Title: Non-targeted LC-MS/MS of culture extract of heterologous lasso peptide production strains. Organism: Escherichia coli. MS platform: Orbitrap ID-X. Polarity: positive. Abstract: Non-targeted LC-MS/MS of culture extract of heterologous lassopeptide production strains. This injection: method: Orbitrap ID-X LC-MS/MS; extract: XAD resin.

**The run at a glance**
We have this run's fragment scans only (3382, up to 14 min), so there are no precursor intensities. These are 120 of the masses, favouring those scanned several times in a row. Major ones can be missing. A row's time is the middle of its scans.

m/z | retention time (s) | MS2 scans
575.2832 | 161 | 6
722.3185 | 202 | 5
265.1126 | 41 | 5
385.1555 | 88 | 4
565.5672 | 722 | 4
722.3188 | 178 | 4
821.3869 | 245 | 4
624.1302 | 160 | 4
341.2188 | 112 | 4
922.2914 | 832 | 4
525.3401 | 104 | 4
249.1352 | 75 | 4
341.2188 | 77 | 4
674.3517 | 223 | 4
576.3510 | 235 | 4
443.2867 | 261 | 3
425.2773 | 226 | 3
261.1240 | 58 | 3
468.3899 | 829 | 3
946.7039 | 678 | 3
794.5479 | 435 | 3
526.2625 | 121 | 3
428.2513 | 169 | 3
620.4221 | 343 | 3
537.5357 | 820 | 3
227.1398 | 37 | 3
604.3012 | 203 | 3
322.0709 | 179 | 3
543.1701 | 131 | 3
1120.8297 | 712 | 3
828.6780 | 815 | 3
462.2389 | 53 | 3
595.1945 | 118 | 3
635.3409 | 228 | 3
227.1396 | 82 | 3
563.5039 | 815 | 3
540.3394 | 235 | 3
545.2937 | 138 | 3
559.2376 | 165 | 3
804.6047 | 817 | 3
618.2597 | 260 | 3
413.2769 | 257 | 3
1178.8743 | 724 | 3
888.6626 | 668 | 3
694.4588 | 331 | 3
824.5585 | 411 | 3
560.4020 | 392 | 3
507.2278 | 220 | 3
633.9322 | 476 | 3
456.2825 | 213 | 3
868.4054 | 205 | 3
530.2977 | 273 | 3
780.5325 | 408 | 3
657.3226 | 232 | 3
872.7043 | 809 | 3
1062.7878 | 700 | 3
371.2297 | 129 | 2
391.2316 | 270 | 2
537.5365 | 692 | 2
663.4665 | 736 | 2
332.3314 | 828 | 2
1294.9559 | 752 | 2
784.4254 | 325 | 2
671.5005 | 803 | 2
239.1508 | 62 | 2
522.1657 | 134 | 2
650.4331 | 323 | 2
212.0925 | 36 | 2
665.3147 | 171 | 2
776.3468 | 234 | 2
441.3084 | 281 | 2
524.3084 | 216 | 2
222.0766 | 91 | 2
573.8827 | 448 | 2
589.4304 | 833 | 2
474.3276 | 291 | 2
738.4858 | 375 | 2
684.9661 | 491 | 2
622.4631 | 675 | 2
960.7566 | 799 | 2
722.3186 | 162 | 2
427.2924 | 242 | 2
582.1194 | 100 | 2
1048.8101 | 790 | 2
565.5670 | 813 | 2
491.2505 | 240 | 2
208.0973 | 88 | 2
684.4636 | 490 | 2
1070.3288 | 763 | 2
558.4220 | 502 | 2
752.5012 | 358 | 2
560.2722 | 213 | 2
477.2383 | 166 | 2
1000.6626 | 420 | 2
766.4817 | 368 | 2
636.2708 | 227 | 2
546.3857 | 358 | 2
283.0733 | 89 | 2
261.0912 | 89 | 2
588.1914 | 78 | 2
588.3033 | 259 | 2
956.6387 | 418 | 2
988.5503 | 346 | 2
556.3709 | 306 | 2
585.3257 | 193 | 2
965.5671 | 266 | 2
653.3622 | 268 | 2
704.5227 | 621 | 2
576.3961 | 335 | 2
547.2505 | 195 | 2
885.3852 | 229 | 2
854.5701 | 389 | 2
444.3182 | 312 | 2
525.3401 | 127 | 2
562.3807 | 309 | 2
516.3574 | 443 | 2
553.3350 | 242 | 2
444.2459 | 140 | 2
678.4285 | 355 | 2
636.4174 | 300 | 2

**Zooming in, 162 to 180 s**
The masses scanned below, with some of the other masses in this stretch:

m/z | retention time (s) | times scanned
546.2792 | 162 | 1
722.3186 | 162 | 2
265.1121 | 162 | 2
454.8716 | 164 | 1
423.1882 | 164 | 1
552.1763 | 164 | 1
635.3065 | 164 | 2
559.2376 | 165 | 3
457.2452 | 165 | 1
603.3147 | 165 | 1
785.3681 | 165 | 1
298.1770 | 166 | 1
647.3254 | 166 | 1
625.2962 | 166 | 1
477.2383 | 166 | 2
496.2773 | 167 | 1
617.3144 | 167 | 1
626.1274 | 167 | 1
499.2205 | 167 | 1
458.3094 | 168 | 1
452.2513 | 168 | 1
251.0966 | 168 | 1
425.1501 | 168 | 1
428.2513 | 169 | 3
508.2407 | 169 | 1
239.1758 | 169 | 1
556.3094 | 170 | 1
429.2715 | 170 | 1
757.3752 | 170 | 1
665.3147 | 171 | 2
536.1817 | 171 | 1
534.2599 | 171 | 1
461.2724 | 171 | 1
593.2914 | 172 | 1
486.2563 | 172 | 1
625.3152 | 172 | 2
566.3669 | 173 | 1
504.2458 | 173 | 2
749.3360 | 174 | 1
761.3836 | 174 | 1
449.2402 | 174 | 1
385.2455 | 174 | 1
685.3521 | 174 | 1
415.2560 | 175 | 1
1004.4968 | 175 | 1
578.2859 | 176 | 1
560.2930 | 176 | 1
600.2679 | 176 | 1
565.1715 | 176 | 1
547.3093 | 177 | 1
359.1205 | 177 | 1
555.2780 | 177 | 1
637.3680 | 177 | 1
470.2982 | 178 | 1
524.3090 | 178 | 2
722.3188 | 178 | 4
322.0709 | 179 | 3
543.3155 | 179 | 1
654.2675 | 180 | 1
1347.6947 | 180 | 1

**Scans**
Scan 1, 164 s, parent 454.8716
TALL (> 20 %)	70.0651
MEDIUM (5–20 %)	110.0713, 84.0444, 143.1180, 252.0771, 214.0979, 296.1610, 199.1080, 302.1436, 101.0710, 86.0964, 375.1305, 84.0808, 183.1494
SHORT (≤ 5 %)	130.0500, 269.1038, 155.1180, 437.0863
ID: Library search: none. Formula: undetermined. Low-mass fragments fit 143.1180 C7H15N2O+, 110.0713 C5H8N3+, 101.0710 C4H9N2O+, 86.0964 C5H12N+, 84.0808 C5H10N+, 84.0444 C4H6NO+, 70.0651 C4H8N+. Commonly read as 110.0713 (histidine immonium), 84.0444 (glutamate or glutamine fragment), 70.0651 (proline immonium), though other structures fit.

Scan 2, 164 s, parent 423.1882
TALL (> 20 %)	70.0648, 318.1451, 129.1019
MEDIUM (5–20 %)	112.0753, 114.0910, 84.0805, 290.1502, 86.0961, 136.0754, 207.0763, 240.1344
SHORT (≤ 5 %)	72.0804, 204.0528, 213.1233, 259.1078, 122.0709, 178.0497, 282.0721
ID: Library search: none. Tentative formulas, best first: C19H27N4O7+, score 0.24. Low-mass fragments fit 86.0961 C5H12N+, 84.0805 C5H10N+, 70.0648 C4H8N+. Commonly read as 70.0648 (proline immonium), though other structures fit.

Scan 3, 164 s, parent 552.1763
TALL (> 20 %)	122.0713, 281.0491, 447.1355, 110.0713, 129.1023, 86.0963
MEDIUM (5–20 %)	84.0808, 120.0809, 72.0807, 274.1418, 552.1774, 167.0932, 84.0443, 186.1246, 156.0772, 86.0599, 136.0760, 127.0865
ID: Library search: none. Formula: undetermined. Low-mass fragments fit 136.0760 C8H10NO+, 129.1023 C6H13N2O+, 127.0865 C6H11N2O+, 122.0713 C6H8N3+, 120.0809 C8H10N+, 110.0713 C5H8N3+, 86.0963 C5H12N+, 86.0599 C4H8NO+, 84.0808 C5H10N+, 84.0443 C4H6NO+, 72.0807 C4H10N+. Commonly read as 120.0809 (phenylalanine immonium), 110.0713 (histidine immonium), 86.0963 (leucine or isoleucine immonium), though other structures fit.

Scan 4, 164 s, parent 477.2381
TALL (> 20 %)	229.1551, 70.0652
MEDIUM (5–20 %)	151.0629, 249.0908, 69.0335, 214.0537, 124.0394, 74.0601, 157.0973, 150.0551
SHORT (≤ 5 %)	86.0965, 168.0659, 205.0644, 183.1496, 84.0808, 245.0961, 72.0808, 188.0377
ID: Composition C20H37N4O7S+; not identified further.
Fragment ions: m/z 229.1551 C11H21N2O3+ | m/z 214.0537 C9H12NO3S+ | m/z 157.0973 C7H13N2O2+ | m/z 151.0629 C8H9NO2+• | m/z 150.0551 C8H8NO2+ | m/z 124.0394 C6H6NO2+ | m/z 86.0965 C5H12N+ | m/z 74.0601 C3H8NO+ | m/z 70.0652 C4H8N+ | m/z 69.0335 C4H5O+

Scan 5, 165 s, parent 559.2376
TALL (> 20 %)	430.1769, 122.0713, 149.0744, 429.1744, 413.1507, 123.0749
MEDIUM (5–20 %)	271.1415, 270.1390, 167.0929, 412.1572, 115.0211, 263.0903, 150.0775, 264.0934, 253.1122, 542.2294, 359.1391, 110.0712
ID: Likely formula C23H38N6O6S2 ([M+H]+, ion C23H39N6O6S2+). This scan alone may not settle the call.
Fragment ions: m/z 430.1769 C17H28N5O6S+ | m/z 429.1744 C17H29N6O3S2+ | m/z 412.1572 C15H30N3O6S2+ | m/z 359.1391 C14H23N4O5S+ | m/z 270.1390 C11H20N5OS+ | m/z 264.0934 C7H14N5O6+ | m/z 253.1122 C11H17N4OS+ | m/z 167.0929 C7H11N4O+ | m/z 149.0744 C5H13N2OS+ | m/z 122.0713 C6H8N3+ | m/z 115.0211 C5H7OS+ | m/z 110.0712 C5H8N3+

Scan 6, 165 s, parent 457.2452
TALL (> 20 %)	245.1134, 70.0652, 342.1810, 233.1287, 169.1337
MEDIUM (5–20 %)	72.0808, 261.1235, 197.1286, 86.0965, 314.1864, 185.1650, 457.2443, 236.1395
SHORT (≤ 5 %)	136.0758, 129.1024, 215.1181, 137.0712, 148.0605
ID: Likely formula C24H32N4O5 ([M+H]+, ion C24H33N4O5+).
Fragment ions: m/z 457.2443 precursor | m/z 342.1810 C19H24N3O3+ | m/z 314.1864 C18H24N3O2+ | m/z 261.1235 C14H17N2O3+ | m/z 245.1134 C10H17N2O5+ | m/z 236.1395 C12H18N3O2+ | m/z 233.1287 C13H17N2O2+ | m/z 197.1286 C10H17N2O2+ | m/z 185.1650 C10H21N2O+ | m/z 169.1337 C9H17N2O+ | m/z 136.0758 C8H10NO+ | m/z 86.0965 C5H12N+ | m/z 72.0808 C4H10N+ | m/z 70.0652 C4H8N+
Ranked candidates for C24H32N4O5 [M+H]+: Mabetailiamide, CC(C)C1NC(=O)C2CCCN2C(=O)C(Cc2ccc(O)cc2)NC(=O)C2CCCN2C1=O (0.20) | none of these (0.80)

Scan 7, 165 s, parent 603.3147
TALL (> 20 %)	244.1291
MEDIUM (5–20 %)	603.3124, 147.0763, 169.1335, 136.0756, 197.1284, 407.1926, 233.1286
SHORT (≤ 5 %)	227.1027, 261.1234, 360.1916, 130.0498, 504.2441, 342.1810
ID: [M+H]+ of C29H42N6O8; probably CC(C)C(N)C(=O)N1CCCC1C(=O)NC(Cc1ccc(O)cc1)C(=O)N1CCCC1C(=O)NC(CCC(N)=O)C(=O)O or a near isomer.
Fragment ions: m/z 603.3124 precursor | m/z 407.1926 C19H27N4O6+ | m/z 360.1916 C19H26N3O4+ | m/z 261.1234 C14H17N2O3+ | m/z 244.1291 C10H18N3O4+ | m/z 233.1286 C13H17N2O2+ | m/z 227.1027 C10H15N2O4+ | m/z 197.1284 C10H17N2O2+ | m/z 169.1335 C9H17N2O+ | m/z 147.0763 C5H11N2O3+ | m/z 136.0756 C8H10NO+ | m/z 130.0498 C5H8NO3+

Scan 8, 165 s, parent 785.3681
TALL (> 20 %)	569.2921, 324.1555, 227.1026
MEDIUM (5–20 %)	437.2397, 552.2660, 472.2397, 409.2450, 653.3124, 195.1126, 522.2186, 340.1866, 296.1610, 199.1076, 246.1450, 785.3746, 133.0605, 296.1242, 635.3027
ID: Likely formula C33H52N8O14 ([M+H]+, ion C33H53N8O14+).
Fragment ions: m/z 785.3746 precursor | m/z 246.1450 C10H20N3O4+ | m/z 227.1026 C10H15N2O4+ | m/z 199.1076 C9H15N2O3+ | m/z 195.1126 C10H15N2O2+ | m/z 133.0605 C4H9N2O3+

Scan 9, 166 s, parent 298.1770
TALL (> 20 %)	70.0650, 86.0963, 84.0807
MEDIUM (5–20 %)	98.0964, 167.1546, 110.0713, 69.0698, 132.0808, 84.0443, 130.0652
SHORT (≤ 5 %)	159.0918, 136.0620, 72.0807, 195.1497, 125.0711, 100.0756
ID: Likely formula C14H23N3O4 ([M+H]+, ion C14H24N3O4+).
Fragment ions: m/z 195.1497 C11H19N2O+ | m/z 167.1546 C10H19N2+ | m/z 159.0918 C10H11N2+ | m/z 132.0808 C9H10N+ | m/z 130.0652 C9H8N+ | m/z 125.0711 C6H9N2O+ | m/z 110.0713 C5H8N3+ | m/z 98.0964 C6H12N+ | m/z 86.0963 C5H12N+ | m/z 84.0807 C5H10N+ | m/z 84.0443 C4H6NO+ | m/z 72.0807 C4H10N+ | m/z 70.0650 C4H8N+ | m/z 69.0698 C5H9+

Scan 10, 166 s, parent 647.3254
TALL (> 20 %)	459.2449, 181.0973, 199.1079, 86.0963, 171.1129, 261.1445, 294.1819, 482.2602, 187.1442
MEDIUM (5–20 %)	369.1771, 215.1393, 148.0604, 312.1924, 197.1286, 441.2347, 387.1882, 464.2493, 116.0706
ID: Likely formula C27H46N6O12 ([M+H]+, ion C27H47N6O12+).
Fragment ions: m/z 387.1882 C16H27N4O7+ | m/z 312.1924 C15H26N3O4+ | m/z 294.1819 C15H24N3O3+ | m/z 261.1445 C11H21N2O5+ | m/z 215.1393 C10H19N2O3+ | m/z 199.1079 C9H15N2O3+ | m/z 197.1286 C10H17N2O2+ | m/z 187.1442 C9H19N2O2+ | m/z 181.0973 C9H13N2O2+ | m/z 171.1129 C8H15N2O2+ | m/z 148.0604 C5H10NO4+ | m/z 116.0706 C5H10NO2+ | m/z 86.0963 C5H12N+

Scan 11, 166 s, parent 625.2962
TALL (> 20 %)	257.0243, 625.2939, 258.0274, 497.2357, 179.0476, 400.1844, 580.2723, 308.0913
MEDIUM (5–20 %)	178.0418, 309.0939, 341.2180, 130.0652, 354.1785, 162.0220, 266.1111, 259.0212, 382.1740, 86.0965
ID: Elutes with scan 7, and together they fit one molecule, C29H42N6O8, as [M+H]+ there and [M+Na]+ here. So this ion is probably C29H42N6NaO8+.
Fragment ions: m/z 625.2939 precursor | m/z 580.2723 C28H39N5NaO7+ (loss of CH3NO) | m/z 382.1740 C19H25N3NaO4+ | m/z 266.1111 C10H17N3NaO4+ | m/z 130.0652 C9H8N+ | m/z 86.0965 C5H12N+
Ranked candidates for C29H42N6O8 [M+Na]+: CC(C)C(N)C(=O)N1CCCC1C(=O)NC(Cc1ccc(O)cc1)C(=O)N1CCCC1C(=O)NC(CCC(N)=O)C(=O)O (0.43) | CC(C)C(NC(=O)C1CCCN1)C(=O)NC(Cc1ccc(O)cc1)C(=O)N1CCCC1C(=O)NC(CCC(N)=O)C(=O)O (in silico) (0.03) | none of these (0.54)

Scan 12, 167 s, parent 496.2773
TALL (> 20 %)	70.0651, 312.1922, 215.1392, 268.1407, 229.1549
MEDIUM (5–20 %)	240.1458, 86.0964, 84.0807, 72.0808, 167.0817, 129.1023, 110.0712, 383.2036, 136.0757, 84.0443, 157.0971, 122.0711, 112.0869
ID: Likely formula C23H37N5O7 ([M+H]+, ion C23H38N5O7+).
Fragment ions: m/z 312.1922 C15H26N3O4+ | m/z 268.1407 C11H18N5O3+ | m/z 240.1458 C10H18N5O2+ | m/z 229.1549 C11H21N2O3+ | m/z 215.1392 C10H19N2O3+ | m/z 167.0817 C8H11N2O2+ | m/z 157.0971 C7H13N2O2+ | m/z 136.0757 C8H10NO+ | m/z 129.1023 C6H13N2O+ | m/z 122.0711 C6H8N3+ | m/z 112.0869 C5H10N3+ | m/z 110.0712 C5H8N3+ | m/z 86.0964 C5H12N+ | m/z 84.0807 C5H10N+ | m/z 84.0443 C4H6NO+ | m/z 72.0808 C4H10N+ | m/z 70.0651 C4H8N+
Ranked candidates for C23H37N5O7 [M+H]+: CC(C)C(NC(=O)C1CCCN1C(=O)C1CCCN1C(=O)C(CO)NC(=O)C1CCCN1)C(=O)O (in silico) (0.11) | none of these (0.89)

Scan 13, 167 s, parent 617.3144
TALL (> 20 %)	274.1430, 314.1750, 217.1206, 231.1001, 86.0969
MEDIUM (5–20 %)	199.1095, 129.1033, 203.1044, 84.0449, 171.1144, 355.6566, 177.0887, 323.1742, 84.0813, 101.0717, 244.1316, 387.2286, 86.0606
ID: Tentative composition C26H45N6O11+. This spectrum alone may not be enough to confirm it.
Fragment ions: m/z 387.2286 C22H31N2O4+ | m/z 314.1750 C19H24NO3+ | m/z 274.1430 C16H20NO3+ | m/z 231.1001 C12H13N3O2+• | m/z 203.1044 C9H11N6+ | m/z 199.1095 C12H13N3+• | m/z 177.0887 C7H9N6+ | m/z 101.0717 C4H9N2O+ | m/z 86.0969 C5H12N+ | m/z 86.0606 C4H8NO+ | m/z 84.0813 C5H10N+ | m/z 84.0449 C4H6NO+

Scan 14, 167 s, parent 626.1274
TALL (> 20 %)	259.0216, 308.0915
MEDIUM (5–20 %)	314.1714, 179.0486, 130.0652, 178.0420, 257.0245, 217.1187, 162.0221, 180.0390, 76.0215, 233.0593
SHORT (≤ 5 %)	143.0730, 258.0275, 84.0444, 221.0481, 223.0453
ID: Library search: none. Tentative formulas, best first: C29H28N3O9S2+, score 0.09. Low-mass fragments fit 130.0652 C9H8N+.

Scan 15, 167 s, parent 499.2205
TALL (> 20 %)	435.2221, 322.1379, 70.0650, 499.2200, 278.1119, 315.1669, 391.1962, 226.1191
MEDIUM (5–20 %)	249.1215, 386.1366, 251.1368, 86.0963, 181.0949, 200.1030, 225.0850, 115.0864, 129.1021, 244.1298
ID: Likely formula C20H36N4O7S ([M+Na]+, ion C20H36N4NaO7S+). Another ion of the same compound would help confirm this.
Fragment ions: m/z 499.2200 precursor | m/z 435.2221 C19H32N4NaO6+ (loss of CH4OS) | m/z 322.1379 C13H21N3NaO5+ | m/z 278.1119 C11H17N3NaO4+ | m/z 251.1368 C11H20N2NaO3+ | m/z 249.1215 C11H18N2NaO3+ | m/z 226.1191 C10H16N3O3+ | m/z 225.0850 C8H14N2NaO4+ | m/z 200.1030 C8H14N3O3+ | m/z 181.0949 C7H14N2NaO2+ | m/z 129.1021 C6H13N2O+ | m/z 115.0864 C5H11N2O+ | m/z 86.0963 C5H12N+ | m/z 70.0650 C4H8N+

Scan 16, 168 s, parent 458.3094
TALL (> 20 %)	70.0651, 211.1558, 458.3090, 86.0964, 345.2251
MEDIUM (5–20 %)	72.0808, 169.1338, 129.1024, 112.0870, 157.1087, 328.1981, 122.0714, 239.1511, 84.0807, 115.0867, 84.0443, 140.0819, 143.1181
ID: Tentative composition C20H40N7O5+.
Fragment ions: m/z 458.3090 precursor | m/z 345.2251 C14H29N6O4+ | m/z 328.1981 C14H26N5O4+ | m/z 239.1511 C11H19N4O2+ | m/z 211.1558 C10H19N4O+ | m/z 169.1338 C9H17N2O+ | m/z 157.1087 C6H13N4O+ | m/z 143.1181 C7H15N2O+ | m/z 140.0819 C6H10N3O+ | m/z 129.1024 C6H13N2O+ | m/z 122.0714 C6H8N3+ | m/z 115.0867 C5H11N2O+ | m/z 112.0870 C5H10N3+ | m/z 86.0964 C5H12N+ | m/z 84.0807 C5H10N+ | m/z 84.0443 C4H6NO+ | m/z 72.0808 C4H10N+ | m/z 70.0651 C4H8N+

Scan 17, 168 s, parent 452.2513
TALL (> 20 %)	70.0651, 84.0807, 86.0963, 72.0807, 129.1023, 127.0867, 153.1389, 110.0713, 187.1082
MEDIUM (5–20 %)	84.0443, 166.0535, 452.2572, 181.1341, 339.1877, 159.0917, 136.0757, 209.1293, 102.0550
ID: Tentative composition C21H34N5O6+. Another ion of the same compound would help confirm this.
Fragment ions: m/z 209.1293 C11H17N2O2+ | m/z 187.1082 C8H15N2O3+ | m/z 181.1341 C10H17N2O+ | m/z 166.0535 C11H6N2+• | m/z 159.0917 C10H11N2+ | m/z 153.1389 C9H17N2+ | m/z 136.0757 C8H10NO+ | m/z 129.1023 C6H13N2O+ | m/z 127.0867 C6H11N2O+ | m/z 110.0713 C5H8N3+ | m/z 102.0550 C4H8NO2+ | m/z 86.0963 C5H12N+ | m/z 84.0807 C5H10N+ | m/z 84.0443 C4H6NO+ | m/z 72.0807 C4H10N+ | m/z 70.0651 C4H8N+

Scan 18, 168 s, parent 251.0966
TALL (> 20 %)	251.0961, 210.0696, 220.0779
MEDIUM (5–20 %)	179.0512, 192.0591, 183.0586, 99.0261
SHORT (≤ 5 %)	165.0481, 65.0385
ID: Composition C11H15N4OS+; not identified further.
Fragment ions: m/z 251.0961 precursor | m/z 220.0779 C10H12N4S+• | m/z 210.0696 C9H12N3OS+ (loss of C2H3N) | m/z 192.0591 C9H10N3S+ (loss of C2H5NO) | m/z 183.0586 C8H11N2OS+ (loss of C3H4N2) | m/z 179.0512 C8H9N3S+• | m/z 99.0261 C5H7S+

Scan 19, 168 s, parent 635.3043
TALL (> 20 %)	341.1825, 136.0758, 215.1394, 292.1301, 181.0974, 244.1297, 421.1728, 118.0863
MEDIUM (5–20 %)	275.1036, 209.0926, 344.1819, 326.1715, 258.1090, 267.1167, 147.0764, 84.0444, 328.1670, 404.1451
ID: Likely formula C29H42N6O10 ([M+H]+, ion C29H43N6O10+).
Fragment ions: m/z 421.1728 C19H25N4O7+ | m/z 404.1451 C19H22N3O7+ | m/z 344.1819 C15H26N3O6+ | m/z 341.1825 C15H25N4O5+ | m/z 326.1715 C15H24N3O5+ | m/z 292.1301 C14H18N3O4+ | m/z 267.1167 C21H15+ | m/z 258.1090 C10H16N3O5+ | m/z 244.1297 C10H18N3O4+ | m/z 215.1394 C10H19N2O3+ | m/z 209.0926 C10H13N2O3+ | m/z 181.0974 C9H13N2O2+ | m/z 147.0764 C5H11N2O3+ | m/z 136.0758 C8H10NO+ | m/z 118.0863 C5H12NO2+ | m/z 84.0444 C4H6NO+
Ranked candidates for C29H42N6O10 [M+H]+: CC(C)C(NC(=O)C1CCCN1C(=O)C(CCC(=O)O)NC(=O)C(CCC(N)=O)NC(=O)C(N)Cc1ccc(O)cc1)C(=O)O (in silico) (0.23) | none of these (0.77)

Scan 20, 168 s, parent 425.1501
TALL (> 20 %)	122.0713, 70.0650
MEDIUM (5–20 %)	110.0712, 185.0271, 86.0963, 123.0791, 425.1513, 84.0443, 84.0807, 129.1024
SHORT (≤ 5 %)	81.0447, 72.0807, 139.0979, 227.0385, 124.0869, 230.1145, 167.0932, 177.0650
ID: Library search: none. Tentative formulas, best first: C18H25N4O6S+, score 0.41. Low-mass fragments fit 129.1024 C6H13N2O+, 122.0713 C6H8N3+, 110.0712 C5H8N3+, 86.0963 C5H12N+, 84.0807 C5H10N+, 84.0443 C4H6NO+, 70.0650 C4H8N+. Commonly read as 70.0650 (proline immonium), though other structures fit.

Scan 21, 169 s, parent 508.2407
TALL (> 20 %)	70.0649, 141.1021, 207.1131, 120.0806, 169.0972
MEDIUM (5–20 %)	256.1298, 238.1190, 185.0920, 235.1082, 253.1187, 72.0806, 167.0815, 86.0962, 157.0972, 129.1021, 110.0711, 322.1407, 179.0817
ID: Likely formula C23H33N5O8 ([M+H]+, ion C23H34N5O8+).
Fragment ions: m/z 322.1407 C15H20N3O5+ | m/z 256.1298 C11H18N3O4+ | m/z 253.1187 C12H17N2O4+ | m/z 238.1190 C11H16N3O3+ | m/z 235.1082 C12H15N2O3+ | m/z 207.1131 C11H15N2O2+ | m/z 185.0920 C8H13N2O3+ | m/z 179.0817 C9H11N2O2+ | m/z 169.0972 C8H13N2O2+ | m/z 167.0815 C8H11N2O2+ | m/z 157.0972 C7H13N2O2+ | m/z 141.1021 C7H13N2O+ | m/z 129.1021 C6H13N2O+ | m/z 120.0806 C8H10N+ | m/z 110.0711 C5H8N3+ | m/z 86.0962 C5H12N+ | m/z 72.0806 C4H10N+ | m/z 70.0649 C4H8N+
Ranked candidates for C23H33N5O8 [M+H]+: CC(N)C(=O)N1CCCC1C(=O)NC(CO)C(=O)NC(Cc1ccccc1)C(=O)NC(CO)C(=O)O (in silico) (0.20) | none of these (0.80)

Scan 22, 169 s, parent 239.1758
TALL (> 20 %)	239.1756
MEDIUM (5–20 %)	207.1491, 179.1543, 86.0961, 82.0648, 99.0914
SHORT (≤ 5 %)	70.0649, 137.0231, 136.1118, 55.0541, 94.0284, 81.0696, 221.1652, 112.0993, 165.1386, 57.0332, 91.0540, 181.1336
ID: Likely formula C13H22N2O2 ([M+H]+, ion C13H23N2O2+).
Fragment ions: m/z 239.1756 precursor | m/z 221.1652 C13H21N2O+ (loss of H2O) | m/z 207.1491 C12H19N2O+ (loss of CH4O) | m/z 181.1336 C10H17N2O+ (loss of C3H6O) | m/z 179.1543 C11H19N2+ (loss of C2H4O2) | m/z 165.1386 C10H17N2+ (loss of C3H6O2) | m/z 136.1118 C9H14N+ | m/z 99.0914 C5H11N2+ | m/z 94.0284 C5H4NO+ | m/z 91.0540 C7H7+ | m/z 86.0961 C5H12N+ | m/z 82.0648 C5H8N+ | m/z 81.0696 C6H9+ | m/z 70.0649 C4H8N+ | m/z 57.0332 C3H5O+ | m/z 55.0541 C4H7+

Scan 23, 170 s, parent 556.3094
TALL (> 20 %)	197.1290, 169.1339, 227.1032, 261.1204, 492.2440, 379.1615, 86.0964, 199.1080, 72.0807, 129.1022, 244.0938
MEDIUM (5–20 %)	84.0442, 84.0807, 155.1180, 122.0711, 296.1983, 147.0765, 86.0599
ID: Likely formula C24H41N7O8 ([M+H]+, ion C24H42N7O8+).
Fragment ions: m/z 492.2440 C23H34N5O7+ | m/z 379.1615 C17H23N4O6+ | m/z 199.1080 C9H15N2O3+ | m/z 197.1290 C10H17N2O2+ | m/z 169.1339 C9H17N2O+ | m/z 155.1180 C8H15N2O+ | m/z 147.0765 C5H11N2O3+ | m/z 129.1022 C6H13N2O+ | m/z 122.0711 C6H8N3+ | m/z 86.0964 C5H12N+ | m/z 86.0599 C4H8NO+ | m/z 84.0807 C5H10N+ | m/z 84.0442 C4H6NO+ | m/z 72.0807 C4H10N+

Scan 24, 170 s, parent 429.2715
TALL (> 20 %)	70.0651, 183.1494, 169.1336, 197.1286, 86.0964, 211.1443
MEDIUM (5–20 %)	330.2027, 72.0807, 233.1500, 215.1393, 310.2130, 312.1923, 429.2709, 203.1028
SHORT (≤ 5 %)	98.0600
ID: Composition C20H37N4O6+; not identified further.
Fragment ions: m/z 429.2709 precursor | m/z 330.2027 C15H28N3O5+ (loss of C5H9NO) | m/z 312.1923 C15H26N3O4+ | m/z 310.2130 C16H28N3O3+ | m/z 233.1500 C10H21N2O4+ | m/z 215.1393 C10H19N2O3+ | m/z 211.1443 C11H19N2O2+ | m/z 203.1028 C8H15N2O4+ | m/z 197.1286 C10H17N2O2+ | m/z 183.1494 C10H19N2O+ | m/z 169.1336 C9H17N2O+ | m/z 86.0964 C5H12N+ | m/z 72.0807 C4H10N+ | m/z 70.0651 C4H8N+

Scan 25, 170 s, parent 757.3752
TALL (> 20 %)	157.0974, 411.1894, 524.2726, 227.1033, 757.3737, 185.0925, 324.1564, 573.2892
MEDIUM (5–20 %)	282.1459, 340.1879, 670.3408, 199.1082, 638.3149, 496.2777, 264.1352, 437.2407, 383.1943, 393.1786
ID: Likely formula C32H52N8O13 ([M+H]+, ion C32H53N8O13+). Likely class: Polypeptides.
Fragment ions: m/z 757.3737 precursor | m/z 670.3408 C29H48N7O11+ (loss of C3H5NO2) | m/z 638.3149 C28H44N7O10+ | m/z 496.2777 C23H38N5O7+ | m/z 437.2407 C21H33N4O6+ | m/z 264.1352 C13H18N3O3+ | m/z 199.1082 C9H15N2O3+ | m/z 185.0925 C8H13N2O3+ | m/z 157.0974 C7H13N2O2+

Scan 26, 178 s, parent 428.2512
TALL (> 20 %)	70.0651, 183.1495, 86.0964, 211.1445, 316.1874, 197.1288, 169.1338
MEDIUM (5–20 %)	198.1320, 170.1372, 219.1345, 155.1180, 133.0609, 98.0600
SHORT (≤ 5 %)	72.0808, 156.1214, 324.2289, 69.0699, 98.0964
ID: Likely formula C19H33N5O6 ([M+H]+, ion C19H34N5O6+). This scan alone may not settle the call.
Fragment ions: m/z 316.1874 C14H26N3O5+ | m/z 219.1345 C9H19N2O4+ | m/z 211.1445 C11H19N2O2+ | m/z 197.1288 C10H17N2O2+ | m/z 183.1495 C10H19N2O+ | m/z 169.1338 C9H17N2O+ | m/z 155.1180 C8H15N2O+ | m/z 133.0609 C4H9N2O3+ | m/z 98.0600 C5H8NO+ | m/z 86.0964 C5H12N+ | m/z 72.0808 C4H10N+ | m/z 70.0651 C4H8N+

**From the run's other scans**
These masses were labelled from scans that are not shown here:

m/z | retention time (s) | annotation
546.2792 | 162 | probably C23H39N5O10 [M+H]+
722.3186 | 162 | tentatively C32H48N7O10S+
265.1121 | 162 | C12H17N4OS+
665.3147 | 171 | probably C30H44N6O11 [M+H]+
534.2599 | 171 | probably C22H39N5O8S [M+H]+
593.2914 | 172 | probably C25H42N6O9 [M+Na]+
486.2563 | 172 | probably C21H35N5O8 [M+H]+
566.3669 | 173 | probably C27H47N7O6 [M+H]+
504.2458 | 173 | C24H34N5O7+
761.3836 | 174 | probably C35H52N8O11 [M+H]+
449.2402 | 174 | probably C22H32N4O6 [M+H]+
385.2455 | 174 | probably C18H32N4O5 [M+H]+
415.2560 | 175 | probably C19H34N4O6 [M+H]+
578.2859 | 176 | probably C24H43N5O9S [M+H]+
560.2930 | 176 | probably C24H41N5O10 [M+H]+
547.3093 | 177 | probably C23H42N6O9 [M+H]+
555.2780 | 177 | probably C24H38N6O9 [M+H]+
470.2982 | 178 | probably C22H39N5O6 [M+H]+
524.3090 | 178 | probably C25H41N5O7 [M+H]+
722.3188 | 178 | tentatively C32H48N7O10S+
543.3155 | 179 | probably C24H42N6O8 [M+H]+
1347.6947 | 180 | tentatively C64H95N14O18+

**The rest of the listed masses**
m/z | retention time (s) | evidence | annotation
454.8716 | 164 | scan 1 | unknown
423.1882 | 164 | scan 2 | unknown
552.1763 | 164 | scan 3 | unknown
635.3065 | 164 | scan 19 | probably C29H42N6O10 [M+H]+
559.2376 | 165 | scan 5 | probably C23H38N6O6S2 [M+H]+
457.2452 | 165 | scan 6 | probably C24H32N4O5 [M+H]+
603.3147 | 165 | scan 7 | likely CC(C)C(N)C(=O)N1CCCC1C(=O)NC(Cc1ccc(O)cc1)C(=O)N1CCCC1C(=O)NC(CCC(N)=O)C(=O)O or an isomer, C29H42N6O8 [M+H]+
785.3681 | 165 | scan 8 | probably C33H52N8O14 [M+H]+
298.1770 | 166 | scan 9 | probably C14H23N3O4 [M+H]+
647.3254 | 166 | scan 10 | probably C27H46N6O12 [M+H]+
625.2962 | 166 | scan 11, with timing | probably [M+Na]+ of the molecule that gives 603.3147 (C29H42N6O8)
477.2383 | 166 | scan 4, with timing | probably [M+H]+ of the molecule that gives 499.2205 (C20H36N4O7S)
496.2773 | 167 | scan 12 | probably C23H37N5O7 [M+H]+
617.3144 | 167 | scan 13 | tentatively C26H45N6O11+
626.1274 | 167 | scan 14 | unknown
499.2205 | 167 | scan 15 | probably C20H36N4O7S [M+Na]+
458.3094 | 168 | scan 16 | tentatively C20H40N7O5+
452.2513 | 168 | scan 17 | tentatively C21H34N5O6+
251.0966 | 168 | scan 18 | C11H15N4OS+
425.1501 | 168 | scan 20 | unknown
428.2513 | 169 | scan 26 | probably C19H33N5O6 [M+H]+
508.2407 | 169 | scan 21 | probably C23H33N5O8 [M+H]+
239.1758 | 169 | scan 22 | probably C13H22N2O2 [M+H]+
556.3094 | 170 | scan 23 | probably C24H41N7O8 [M+H]+
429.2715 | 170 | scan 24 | C20H37N4O6+
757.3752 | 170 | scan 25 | probably C32H52N8O13 [M+H]+
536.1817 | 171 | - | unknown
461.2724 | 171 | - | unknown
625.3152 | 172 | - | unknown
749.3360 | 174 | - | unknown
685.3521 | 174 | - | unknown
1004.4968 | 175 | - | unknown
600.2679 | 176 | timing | probably [M+Na]+ of the molecule that gives 578.2859 (C24H43N5O9S)
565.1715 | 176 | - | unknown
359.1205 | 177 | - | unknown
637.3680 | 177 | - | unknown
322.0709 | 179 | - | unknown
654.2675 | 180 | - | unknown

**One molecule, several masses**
- At 165 s, 2 masses probably come from one molecule, likely CC(C)C(N)C(=O)N1CCCC1C(=O)NC(Cc1ccc(O)cc1)C(=O)N1CCCC1C(=O)NC(CCC(N)=O)C(=O)O or an isomer (C29H42N6O8): 603.3147 [M+H]+ and 625.2962 [M+Na]+.
- At 167 s, 2 masses probably come from one molecule, C20H36N4O7S: 499.2205 [M+Na]+ and 477.2383 [M+H]+.
- At 176 s, 2 masses probably come from one molecule, C24H43N5O9S: 578.2859 [M+H]+ and 600.2679 [M+Na]+.